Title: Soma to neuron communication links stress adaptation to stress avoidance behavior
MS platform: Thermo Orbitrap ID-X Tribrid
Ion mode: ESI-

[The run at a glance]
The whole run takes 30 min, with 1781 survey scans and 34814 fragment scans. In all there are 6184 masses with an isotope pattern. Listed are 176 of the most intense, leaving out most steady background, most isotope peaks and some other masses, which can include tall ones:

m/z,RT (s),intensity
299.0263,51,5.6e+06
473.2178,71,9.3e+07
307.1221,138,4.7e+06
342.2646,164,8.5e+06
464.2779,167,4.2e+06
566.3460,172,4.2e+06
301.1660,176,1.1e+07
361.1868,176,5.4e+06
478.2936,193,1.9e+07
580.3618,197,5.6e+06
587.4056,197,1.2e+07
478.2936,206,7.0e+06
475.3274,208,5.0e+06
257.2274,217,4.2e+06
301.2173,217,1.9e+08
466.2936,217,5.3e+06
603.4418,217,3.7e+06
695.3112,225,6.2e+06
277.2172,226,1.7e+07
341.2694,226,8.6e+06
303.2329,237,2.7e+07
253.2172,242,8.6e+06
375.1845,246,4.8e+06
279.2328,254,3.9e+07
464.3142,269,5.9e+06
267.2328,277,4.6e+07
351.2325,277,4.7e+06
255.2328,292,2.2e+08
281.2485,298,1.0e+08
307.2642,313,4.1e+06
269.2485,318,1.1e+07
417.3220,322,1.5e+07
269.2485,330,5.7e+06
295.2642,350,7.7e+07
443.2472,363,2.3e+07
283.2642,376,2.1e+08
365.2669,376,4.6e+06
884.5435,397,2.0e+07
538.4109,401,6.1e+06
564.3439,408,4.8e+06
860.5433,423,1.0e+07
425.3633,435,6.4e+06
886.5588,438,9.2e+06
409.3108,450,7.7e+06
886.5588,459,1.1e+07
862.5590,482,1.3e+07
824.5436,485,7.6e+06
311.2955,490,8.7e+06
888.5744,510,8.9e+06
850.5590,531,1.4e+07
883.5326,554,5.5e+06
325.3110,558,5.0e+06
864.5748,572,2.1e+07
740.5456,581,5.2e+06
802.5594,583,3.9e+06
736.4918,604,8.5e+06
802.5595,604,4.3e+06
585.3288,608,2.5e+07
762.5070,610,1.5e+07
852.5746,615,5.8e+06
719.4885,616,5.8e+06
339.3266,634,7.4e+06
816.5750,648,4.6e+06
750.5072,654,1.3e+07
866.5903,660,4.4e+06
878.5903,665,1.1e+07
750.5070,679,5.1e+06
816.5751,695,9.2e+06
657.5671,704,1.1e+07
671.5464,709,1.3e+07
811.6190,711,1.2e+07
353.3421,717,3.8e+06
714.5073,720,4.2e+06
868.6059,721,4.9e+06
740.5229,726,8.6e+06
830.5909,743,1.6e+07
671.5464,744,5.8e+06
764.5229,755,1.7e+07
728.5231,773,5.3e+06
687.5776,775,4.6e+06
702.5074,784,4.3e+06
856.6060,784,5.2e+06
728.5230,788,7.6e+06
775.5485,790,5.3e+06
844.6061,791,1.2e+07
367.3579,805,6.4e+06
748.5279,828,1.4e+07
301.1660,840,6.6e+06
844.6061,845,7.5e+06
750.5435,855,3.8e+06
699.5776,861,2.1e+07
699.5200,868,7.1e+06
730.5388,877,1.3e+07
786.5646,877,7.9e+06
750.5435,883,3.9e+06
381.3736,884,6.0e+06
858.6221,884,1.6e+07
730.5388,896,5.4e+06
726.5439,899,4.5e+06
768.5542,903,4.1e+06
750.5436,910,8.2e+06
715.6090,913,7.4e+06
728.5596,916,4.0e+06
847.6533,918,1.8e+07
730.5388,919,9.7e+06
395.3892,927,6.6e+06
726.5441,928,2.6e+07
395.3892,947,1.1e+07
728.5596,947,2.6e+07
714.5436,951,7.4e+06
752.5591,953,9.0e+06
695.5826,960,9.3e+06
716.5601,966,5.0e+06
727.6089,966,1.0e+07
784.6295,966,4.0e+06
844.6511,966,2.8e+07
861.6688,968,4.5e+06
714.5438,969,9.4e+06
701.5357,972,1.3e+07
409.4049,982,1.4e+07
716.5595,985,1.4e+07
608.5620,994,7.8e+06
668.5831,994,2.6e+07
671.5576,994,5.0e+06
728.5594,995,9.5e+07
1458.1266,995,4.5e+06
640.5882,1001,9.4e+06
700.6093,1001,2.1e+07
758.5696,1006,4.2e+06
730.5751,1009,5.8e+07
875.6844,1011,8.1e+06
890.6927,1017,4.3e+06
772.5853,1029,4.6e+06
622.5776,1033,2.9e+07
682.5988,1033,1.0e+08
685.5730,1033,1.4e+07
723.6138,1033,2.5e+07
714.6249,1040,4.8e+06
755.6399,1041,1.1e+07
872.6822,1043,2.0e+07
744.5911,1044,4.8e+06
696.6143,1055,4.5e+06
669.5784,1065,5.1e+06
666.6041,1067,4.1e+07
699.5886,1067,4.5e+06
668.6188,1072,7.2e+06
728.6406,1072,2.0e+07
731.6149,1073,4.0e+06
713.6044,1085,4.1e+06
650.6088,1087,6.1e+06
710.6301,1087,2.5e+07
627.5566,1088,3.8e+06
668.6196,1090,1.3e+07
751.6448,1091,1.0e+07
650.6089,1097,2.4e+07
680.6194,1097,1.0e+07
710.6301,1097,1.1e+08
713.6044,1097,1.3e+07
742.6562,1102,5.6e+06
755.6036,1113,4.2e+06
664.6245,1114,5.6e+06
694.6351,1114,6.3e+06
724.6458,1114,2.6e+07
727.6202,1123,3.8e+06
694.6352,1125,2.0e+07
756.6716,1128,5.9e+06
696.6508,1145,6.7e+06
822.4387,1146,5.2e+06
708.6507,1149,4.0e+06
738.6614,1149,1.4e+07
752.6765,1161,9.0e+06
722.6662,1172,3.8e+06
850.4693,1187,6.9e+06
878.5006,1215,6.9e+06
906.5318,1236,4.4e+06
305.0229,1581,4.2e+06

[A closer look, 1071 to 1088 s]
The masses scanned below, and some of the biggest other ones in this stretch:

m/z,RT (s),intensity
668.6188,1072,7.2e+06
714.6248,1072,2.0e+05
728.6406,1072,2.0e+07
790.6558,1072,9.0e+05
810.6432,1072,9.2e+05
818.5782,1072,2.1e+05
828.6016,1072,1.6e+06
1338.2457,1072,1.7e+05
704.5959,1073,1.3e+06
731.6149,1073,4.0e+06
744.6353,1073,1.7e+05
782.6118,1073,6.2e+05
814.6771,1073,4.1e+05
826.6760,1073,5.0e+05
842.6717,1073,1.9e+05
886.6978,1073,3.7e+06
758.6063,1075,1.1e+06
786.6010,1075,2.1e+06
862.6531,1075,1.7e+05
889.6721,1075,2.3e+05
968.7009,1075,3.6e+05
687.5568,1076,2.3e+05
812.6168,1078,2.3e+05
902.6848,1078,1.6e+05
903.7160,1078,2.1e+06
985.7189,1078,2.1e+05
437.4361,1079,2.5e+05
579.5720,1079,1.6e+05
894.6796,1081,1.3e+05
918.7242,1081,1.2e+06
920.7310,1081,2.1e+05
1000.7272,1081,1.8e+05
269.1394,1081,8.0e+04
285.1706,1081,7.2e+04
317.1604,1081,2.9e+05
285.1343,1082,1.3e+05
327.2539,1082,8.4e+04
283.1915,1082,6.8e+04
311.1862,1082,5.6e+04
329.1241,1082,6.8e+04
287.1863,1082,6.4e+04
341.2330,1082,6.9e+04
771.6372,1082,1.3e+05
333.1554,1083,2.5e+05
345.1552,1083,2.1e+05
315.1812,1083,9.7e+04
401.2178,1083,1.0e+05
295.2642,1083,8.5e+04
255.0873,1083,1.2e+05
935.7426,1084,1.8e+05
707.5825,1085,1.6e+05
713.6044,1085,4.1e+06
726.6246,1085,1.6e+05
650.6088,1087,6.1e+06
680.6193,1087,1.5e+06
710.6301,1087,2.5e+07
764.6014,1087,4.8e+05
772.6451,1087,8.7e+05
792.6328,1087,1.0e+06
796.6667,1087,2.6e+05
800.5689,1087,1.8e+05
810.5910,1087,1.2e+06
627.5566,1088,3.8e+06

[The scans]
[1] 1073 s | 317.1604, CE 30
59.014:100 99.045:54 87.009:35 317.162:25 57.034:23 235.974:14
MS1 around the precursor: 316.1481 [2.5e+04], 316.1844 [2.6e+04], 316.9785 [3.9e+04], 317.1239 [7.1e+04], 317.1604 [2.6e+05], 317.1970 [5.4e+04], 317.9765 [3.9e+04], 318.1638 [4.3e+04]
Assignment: Best ion formula, uncertain: C15H25O7-. Estimated probability 0.84.

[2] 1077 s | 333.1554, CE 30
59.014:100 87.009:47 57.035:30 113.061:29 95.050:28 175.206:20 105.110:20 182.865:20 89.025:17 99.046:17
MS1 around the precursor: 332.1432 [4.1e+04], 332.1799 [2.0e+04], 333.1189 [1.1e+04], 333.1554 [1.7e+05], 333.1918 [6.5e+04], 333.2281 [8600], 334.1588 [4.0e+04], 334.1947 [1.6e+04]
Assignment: The ion is C15H25O8-. Estimated probability 0.98.

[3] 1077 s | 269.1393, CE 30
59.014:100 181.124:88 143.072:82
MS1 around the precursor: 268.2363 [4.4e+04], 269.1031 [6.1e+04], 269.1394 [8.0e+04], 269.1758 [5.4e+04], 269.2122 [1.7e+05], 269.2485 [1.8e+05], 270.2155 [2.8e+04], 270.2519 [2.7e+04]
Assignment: The ion is C14H21O5-. Estimated probability 0.98.

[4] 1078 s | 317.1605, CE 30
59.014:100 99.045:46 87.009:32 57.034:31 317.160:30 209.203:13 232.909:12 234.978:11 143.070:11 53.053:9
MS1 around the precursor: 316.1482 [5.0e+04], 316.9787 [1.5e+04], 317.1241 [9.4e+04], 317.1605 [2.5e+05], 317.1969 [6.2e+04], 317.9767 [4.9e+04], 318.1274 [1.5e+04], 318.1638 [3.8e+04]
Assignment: The ion is C15H25O7-. Estimated probability 0.92.

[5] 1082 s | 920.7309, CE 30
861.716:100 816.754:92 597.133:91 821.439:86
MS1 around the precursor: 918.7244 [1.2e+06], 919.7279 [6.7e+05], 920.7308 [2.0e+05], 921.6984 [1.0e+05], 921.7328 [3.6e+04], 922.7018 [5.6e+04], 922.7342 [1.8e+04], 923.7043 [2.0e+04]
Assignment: Best ion formula, uncertain: C51H100NO12-. What was isolated is the M+2 isotope of that ion.

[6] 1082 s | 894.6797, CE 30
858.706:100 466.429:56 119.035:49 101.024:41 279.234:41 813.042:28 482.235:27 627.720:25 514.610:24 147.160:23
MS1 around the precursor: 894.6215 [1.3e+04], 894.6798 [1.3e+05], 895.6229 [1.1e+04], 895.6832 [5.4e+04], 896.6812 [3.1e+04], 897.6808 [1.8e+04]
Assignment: Precursor loses HCl to 858.706. Formula: undetermined. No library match.

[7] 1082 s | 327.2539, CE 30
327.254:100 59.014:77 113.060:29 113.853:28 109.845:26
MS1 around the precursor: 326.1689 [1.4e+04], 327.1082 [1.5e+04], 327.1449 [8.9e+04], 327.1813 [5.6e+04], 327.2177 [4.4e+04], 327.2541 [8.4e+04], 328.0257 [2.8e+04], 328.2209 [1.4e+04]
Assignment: The ion is C19H35O4-. The spectrum may be mixed.

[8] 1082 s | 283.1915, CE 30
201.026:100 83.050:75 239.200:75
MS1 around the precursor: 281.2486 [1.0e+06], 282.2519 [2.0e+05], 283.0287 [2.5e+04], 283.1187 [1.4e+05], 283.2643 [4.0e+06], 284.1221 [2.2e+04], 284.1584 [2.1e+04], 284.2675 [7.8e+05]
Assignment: The ion is C16H27O4-. This scan alone may not settle the call. The spectrum may be mixed.

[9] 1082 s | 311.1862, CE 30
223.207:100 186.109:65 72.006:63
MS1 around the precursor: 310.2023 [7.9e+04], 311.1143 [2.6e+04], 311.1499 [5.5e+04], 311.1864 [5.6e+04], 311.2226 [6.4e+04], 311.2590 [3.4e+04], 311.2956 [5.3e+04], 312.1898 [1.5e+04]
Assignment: The ion is C17H27O5-. This scan alone may not settle the call. The spectrum may be mixed.

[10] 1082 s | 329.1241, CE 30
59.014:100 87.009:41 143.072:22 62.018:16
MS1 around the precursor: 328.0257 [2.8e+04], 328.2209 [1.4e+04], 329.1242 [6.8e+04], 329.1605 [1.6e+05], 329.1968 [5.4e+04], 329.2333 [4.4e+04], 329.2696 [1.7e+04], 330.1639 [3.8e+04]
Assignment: Best ion formula, uncertain: C15H21O8-. This scan alone may not settle the call. Estimated probability 0.89. The spectrum may be mixed.

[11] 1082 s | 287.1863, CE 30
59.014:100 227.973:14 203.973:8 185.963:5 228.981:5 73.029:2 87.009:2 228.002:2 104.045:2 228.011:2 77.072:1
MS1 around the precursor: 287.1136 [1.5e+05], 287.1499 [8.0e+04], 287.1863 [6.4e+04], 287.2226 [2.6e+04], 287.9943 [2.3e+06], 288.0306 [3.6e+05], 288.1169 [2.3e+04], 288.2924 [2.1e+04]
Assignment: Best ion formula, uncertain: C15H27O5-. This ion alone may not settle the call. Estimated probability 0.90. The spectrum may be mixed.

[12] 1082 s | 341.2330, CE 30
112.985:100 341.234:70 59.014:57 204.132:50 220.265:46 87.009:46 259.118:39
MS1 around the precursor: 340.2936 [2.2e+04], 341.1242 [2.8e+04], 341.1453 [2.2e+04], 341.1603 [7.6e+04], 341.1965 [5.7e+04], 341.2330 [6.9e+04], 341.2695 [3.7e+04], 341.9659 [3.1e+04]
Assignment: Best ion formula, uncertain: C19H33O5-. This scan alone may not settle the call. Much of the strong signal is not assigned to this ion. The spectrum may be mixed.

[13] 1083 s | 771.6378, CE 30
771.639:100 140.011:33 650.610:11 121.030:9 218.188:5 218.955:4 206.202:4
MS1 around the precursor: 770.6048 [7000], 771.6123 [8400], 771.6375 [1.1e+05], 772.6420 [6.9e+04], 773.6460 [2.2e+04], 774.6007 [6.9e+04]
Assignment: Tentatively the lipid PE-Cer 42:1;O2 (C44H89N2O6P, [M-H]-). Estimated probability 0.64.

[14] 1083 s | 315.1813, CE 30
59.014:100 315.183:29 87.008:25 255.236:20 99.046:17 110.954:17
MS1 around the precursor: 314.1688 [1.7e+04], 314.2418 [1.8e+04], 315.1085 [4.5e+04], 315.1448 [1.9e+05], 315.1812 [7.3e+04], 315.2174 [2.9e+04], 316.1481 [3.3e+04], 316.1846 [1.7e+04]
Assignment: Best ion formula, uncertain: C16H27O6-. Estimated probability 0.66. The spectrum may be mixed.

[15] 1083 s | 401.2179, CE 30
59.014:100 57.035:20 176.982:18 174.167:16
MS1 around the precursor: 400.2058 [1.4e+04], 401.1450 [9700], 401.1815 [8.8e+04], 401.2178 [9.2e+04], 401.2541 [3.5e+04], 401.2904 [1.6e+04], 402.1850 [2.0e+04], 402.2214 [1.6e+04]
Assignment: Best ion formula, uncertain: C20H33O8-. Estimated probability 0.89. The spectrum may be mixed.

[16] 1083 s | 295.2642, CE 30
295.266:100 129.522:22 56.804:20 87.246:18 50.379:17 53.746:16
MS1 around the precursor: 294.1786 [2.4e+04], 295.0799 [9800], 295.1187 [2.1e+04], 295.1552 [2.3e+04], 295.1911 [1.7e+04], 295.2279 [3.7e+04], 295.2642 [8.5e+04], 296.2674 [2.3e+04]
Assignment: Best ion formula, uncertain: C19H35O2-. May be an in-source fragment. The spectrum may be mixed.

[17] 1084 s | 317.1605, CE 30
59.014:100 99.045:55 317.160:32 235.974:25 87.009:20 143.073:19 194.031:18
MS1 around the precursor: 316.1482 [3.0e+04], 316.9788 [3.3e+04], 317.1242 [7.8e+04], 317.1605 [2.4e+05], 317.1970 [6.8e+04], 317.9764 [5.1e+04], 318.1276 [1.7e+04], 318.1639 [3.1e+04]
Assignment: Best ion formula, uncertain: C15H25O7-. Estimated probability 0.84.

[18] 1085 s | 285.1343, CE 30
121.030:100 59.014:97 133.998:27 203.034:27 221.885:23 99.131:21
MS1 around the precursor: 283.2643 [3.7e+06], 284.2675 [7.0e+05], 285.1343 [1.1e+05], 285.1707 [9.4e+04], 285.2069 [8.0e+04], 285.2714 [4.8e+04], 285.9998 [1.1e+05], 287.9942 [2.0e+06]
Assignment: Best ion formula, uncertain: C14H21O6-. Estimated probability 0.55. The spectrum may be mixed.

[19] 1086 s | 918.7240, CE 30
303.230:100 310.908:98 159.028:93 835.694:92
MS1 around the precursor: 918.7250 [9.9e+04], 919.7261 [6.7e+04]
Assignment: Best ion formula, uncertain: C51H100NO12-. This scan alone may not settle the call.

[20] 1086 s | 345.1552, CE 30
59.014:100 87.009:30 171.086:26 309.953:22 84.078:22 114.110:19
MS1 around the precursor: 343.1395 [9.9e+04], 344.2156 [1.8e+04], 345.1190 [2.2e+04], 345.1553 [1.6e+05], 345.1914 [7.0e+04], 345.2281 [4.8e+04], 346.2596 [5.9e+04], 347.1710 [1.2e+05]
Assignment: Best ion formula, uncertain: C16H25O8-. Estimated probability 0.65.

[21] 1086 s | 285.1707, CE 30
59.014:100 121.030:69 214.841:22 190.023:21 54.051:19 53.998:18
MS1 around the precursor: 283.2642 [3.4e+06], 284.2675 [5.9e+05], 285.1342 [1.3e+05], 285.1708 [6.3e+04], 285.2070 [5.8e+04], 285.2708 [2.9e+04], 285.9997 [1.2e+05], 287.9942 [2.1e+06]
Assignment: The ion is C15H25O5-. This scan alone may not settle the call. Estimated probability 0.96. The spectrum may be mixed.

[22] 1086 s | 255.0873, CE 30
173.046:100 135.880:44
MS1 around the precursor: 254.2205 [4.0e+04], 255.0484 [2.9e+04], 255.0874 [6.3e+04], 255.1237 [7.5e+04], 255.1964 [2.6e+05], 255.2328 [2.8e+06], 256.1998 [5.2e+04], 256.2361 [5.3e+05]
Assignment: Best ion formula, uncertain: C12H15O6-. This scan alone may not settle the call. Estimated probability 0.84. The spectrum may be mixed.

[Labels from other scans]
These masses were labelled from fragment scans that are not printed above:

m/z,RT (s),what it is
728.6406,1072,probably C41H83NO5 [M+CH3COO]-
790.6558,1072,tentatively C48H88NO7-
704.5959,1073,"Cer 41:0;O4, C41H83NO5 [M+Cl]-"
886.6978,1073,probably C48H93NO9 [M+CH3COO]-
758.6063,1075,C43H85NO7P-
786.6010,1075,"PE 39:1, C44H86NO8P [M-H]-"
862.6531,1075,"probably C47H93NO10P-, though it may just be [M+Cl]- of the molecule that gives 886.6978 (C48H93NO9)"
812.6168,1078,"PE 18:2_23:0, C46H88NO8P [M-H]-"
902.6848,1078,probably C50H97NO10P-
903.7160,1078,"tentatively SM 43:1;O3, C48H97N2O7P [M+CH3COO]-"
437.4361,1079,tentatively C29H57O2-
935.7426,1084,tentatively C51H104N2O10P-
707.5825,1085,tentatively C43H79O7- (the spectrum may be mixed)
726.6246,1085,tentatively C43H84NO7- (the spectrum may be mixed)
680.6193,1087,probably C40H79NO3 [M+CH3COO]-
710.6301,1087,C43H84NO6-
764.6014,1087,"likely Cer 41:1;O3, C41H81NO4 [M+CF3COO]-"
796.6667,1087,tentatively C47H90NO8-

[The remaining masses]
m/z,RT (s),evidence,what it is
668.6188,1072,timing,probably [M-H]- of the molecule that gives 704.5959 (Cer 41:0;O4)
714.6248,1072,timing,probably [M+HCOO]- of the molecule that gives 704.5959 (Cer 41:0;O4)
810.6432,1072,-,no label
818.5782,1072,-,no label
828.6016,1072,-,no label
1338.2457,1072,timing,probably [2M-H]- of the molecule that gives 704.5959 (Cer 41:0;O4)
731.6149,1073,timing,probably [M+NO3]- of the molecule that gives 704.5959 (Cer 41:0;O4)
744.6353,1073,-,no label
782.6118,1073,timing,probably [M+CF3COO]- of the molecule that gives 704.5959 (Cer 41:0;O4)
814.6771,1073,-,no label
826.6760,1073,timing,probably [M-H]- of the molecule that gives 886.6978 (C48H93NO9)
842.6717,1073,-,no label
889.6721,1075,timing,probably [M+NO3]- of the molecule that gives 886.6978 (C48H93NO9)
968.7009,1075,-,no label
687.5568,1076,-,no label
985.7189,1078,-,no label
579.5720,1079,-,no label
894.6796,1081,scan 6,no label
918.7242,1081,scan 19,tentatively C51H100NO12-
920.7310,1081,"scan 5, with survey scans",probably an isotope peak of 918.7242
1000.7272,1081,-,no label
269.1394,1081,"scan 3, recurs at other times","C14H21O5- (perhaps background, or a peak's tail)"
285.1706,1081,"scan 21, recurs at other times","probably C15H25O5- (the spectrum may be mixed) (perhaps background, or a peak's tail)"
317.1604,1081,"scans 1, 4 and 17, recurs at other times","tentatively C15H25O7- (perhaps background, or a peak's tail)"
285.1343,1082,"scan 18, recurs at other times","tentatively C14H21O6- (the spectrum may be mixed) (perhaps background, or a peak's tail)"
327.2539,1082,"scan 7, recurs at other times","probably C19H35O4- (the spectrum may be mixed) (perhaps background, or a peak's tail)"
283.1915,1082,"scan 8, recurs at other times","probably C16H27O4- (the spectrum may be mixed) (perhaps background, or a peak's tail)"
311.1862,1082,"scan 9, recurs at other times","probably C17H27O5- (the spectrum may be mixed) (perhaps background, or a peak's tail)"
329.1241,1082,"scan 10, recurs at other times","tentatively C15H21O8- (the spectrum may be mixed) (perhaps background, or a peak's tail)"
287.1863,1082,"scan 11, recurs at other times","tentatively C15H27O5- (the spectrum may be mixed) (perhaps background, or a peak's tail)"
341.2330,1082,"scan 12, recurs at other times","tentatively C19H33O5- (the spectrum may be mixed) (perhaps background, or a peak's tail)"
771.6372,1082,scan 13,"tentatively PE-Cer 42:1;O2, C44H89N2O6P [M-H]-"
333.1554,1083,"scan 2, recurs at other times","C15H25O8- (perhaps background, or a peak's tail)"
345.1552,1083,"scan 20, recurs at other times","tentatively C16H25O8- (perhaps background, or a peak's tail)"
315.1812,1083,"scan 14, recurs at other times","tentatively C16H27O6- (the spectrum may be mixed) (perhaps background, or a peak's tail)"
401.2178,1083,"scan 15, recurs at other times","tentatively C20H33O8- (the spectrum may be mixed) (perhaps background, or a peak's tail)"
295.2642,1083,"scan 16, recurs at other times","tentatively C19H35O2- (the spectrum may be mixed) (perhaps background, or a peak's tail)"
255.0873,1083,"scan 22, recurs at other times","tentatively C12H15O6- (the spectrum may be mixed) (perhaps background, or a peak's tail)"
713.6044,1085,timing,probably [M+NO3]- of the molecule that gives 764.6014 (likely Cer 41:1;O3)
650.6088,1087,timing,probably [M-H]- of the molecule that gives 764.6014 (likely Cer 41:1;O3)
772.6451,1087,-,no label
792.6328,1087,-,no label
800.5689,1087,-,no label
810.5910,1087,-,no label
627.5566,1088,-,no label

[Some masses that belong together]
- At 1073 s, 6 masses probably come from one molecule, Cer 41:0;O4 (C41H83NO5): 704.5959 [M+Cl]-, 668.6188 [M-H]-, 714.6248 [M+HCOO]-, 731.6149 [M+NO3]-, 782.6118 [M+CF3COO]- and 1338.2457 [2M-H]-.
- At 1073 s, 3 masses probably come from one molecule, C48H93NO9: 886.6978 [M+CH3COO]-, 826.6760 [M-H]- and 889.6721 [M+NO3]-.
- At 1087 s, 3 masses probably come from one molecule, likely Cer 41:1;O3 (C41H81NO4): 764.6014 [M+CF3COO]-, 650.6088 [M-H]- and 713.6044 [M+NO3]-.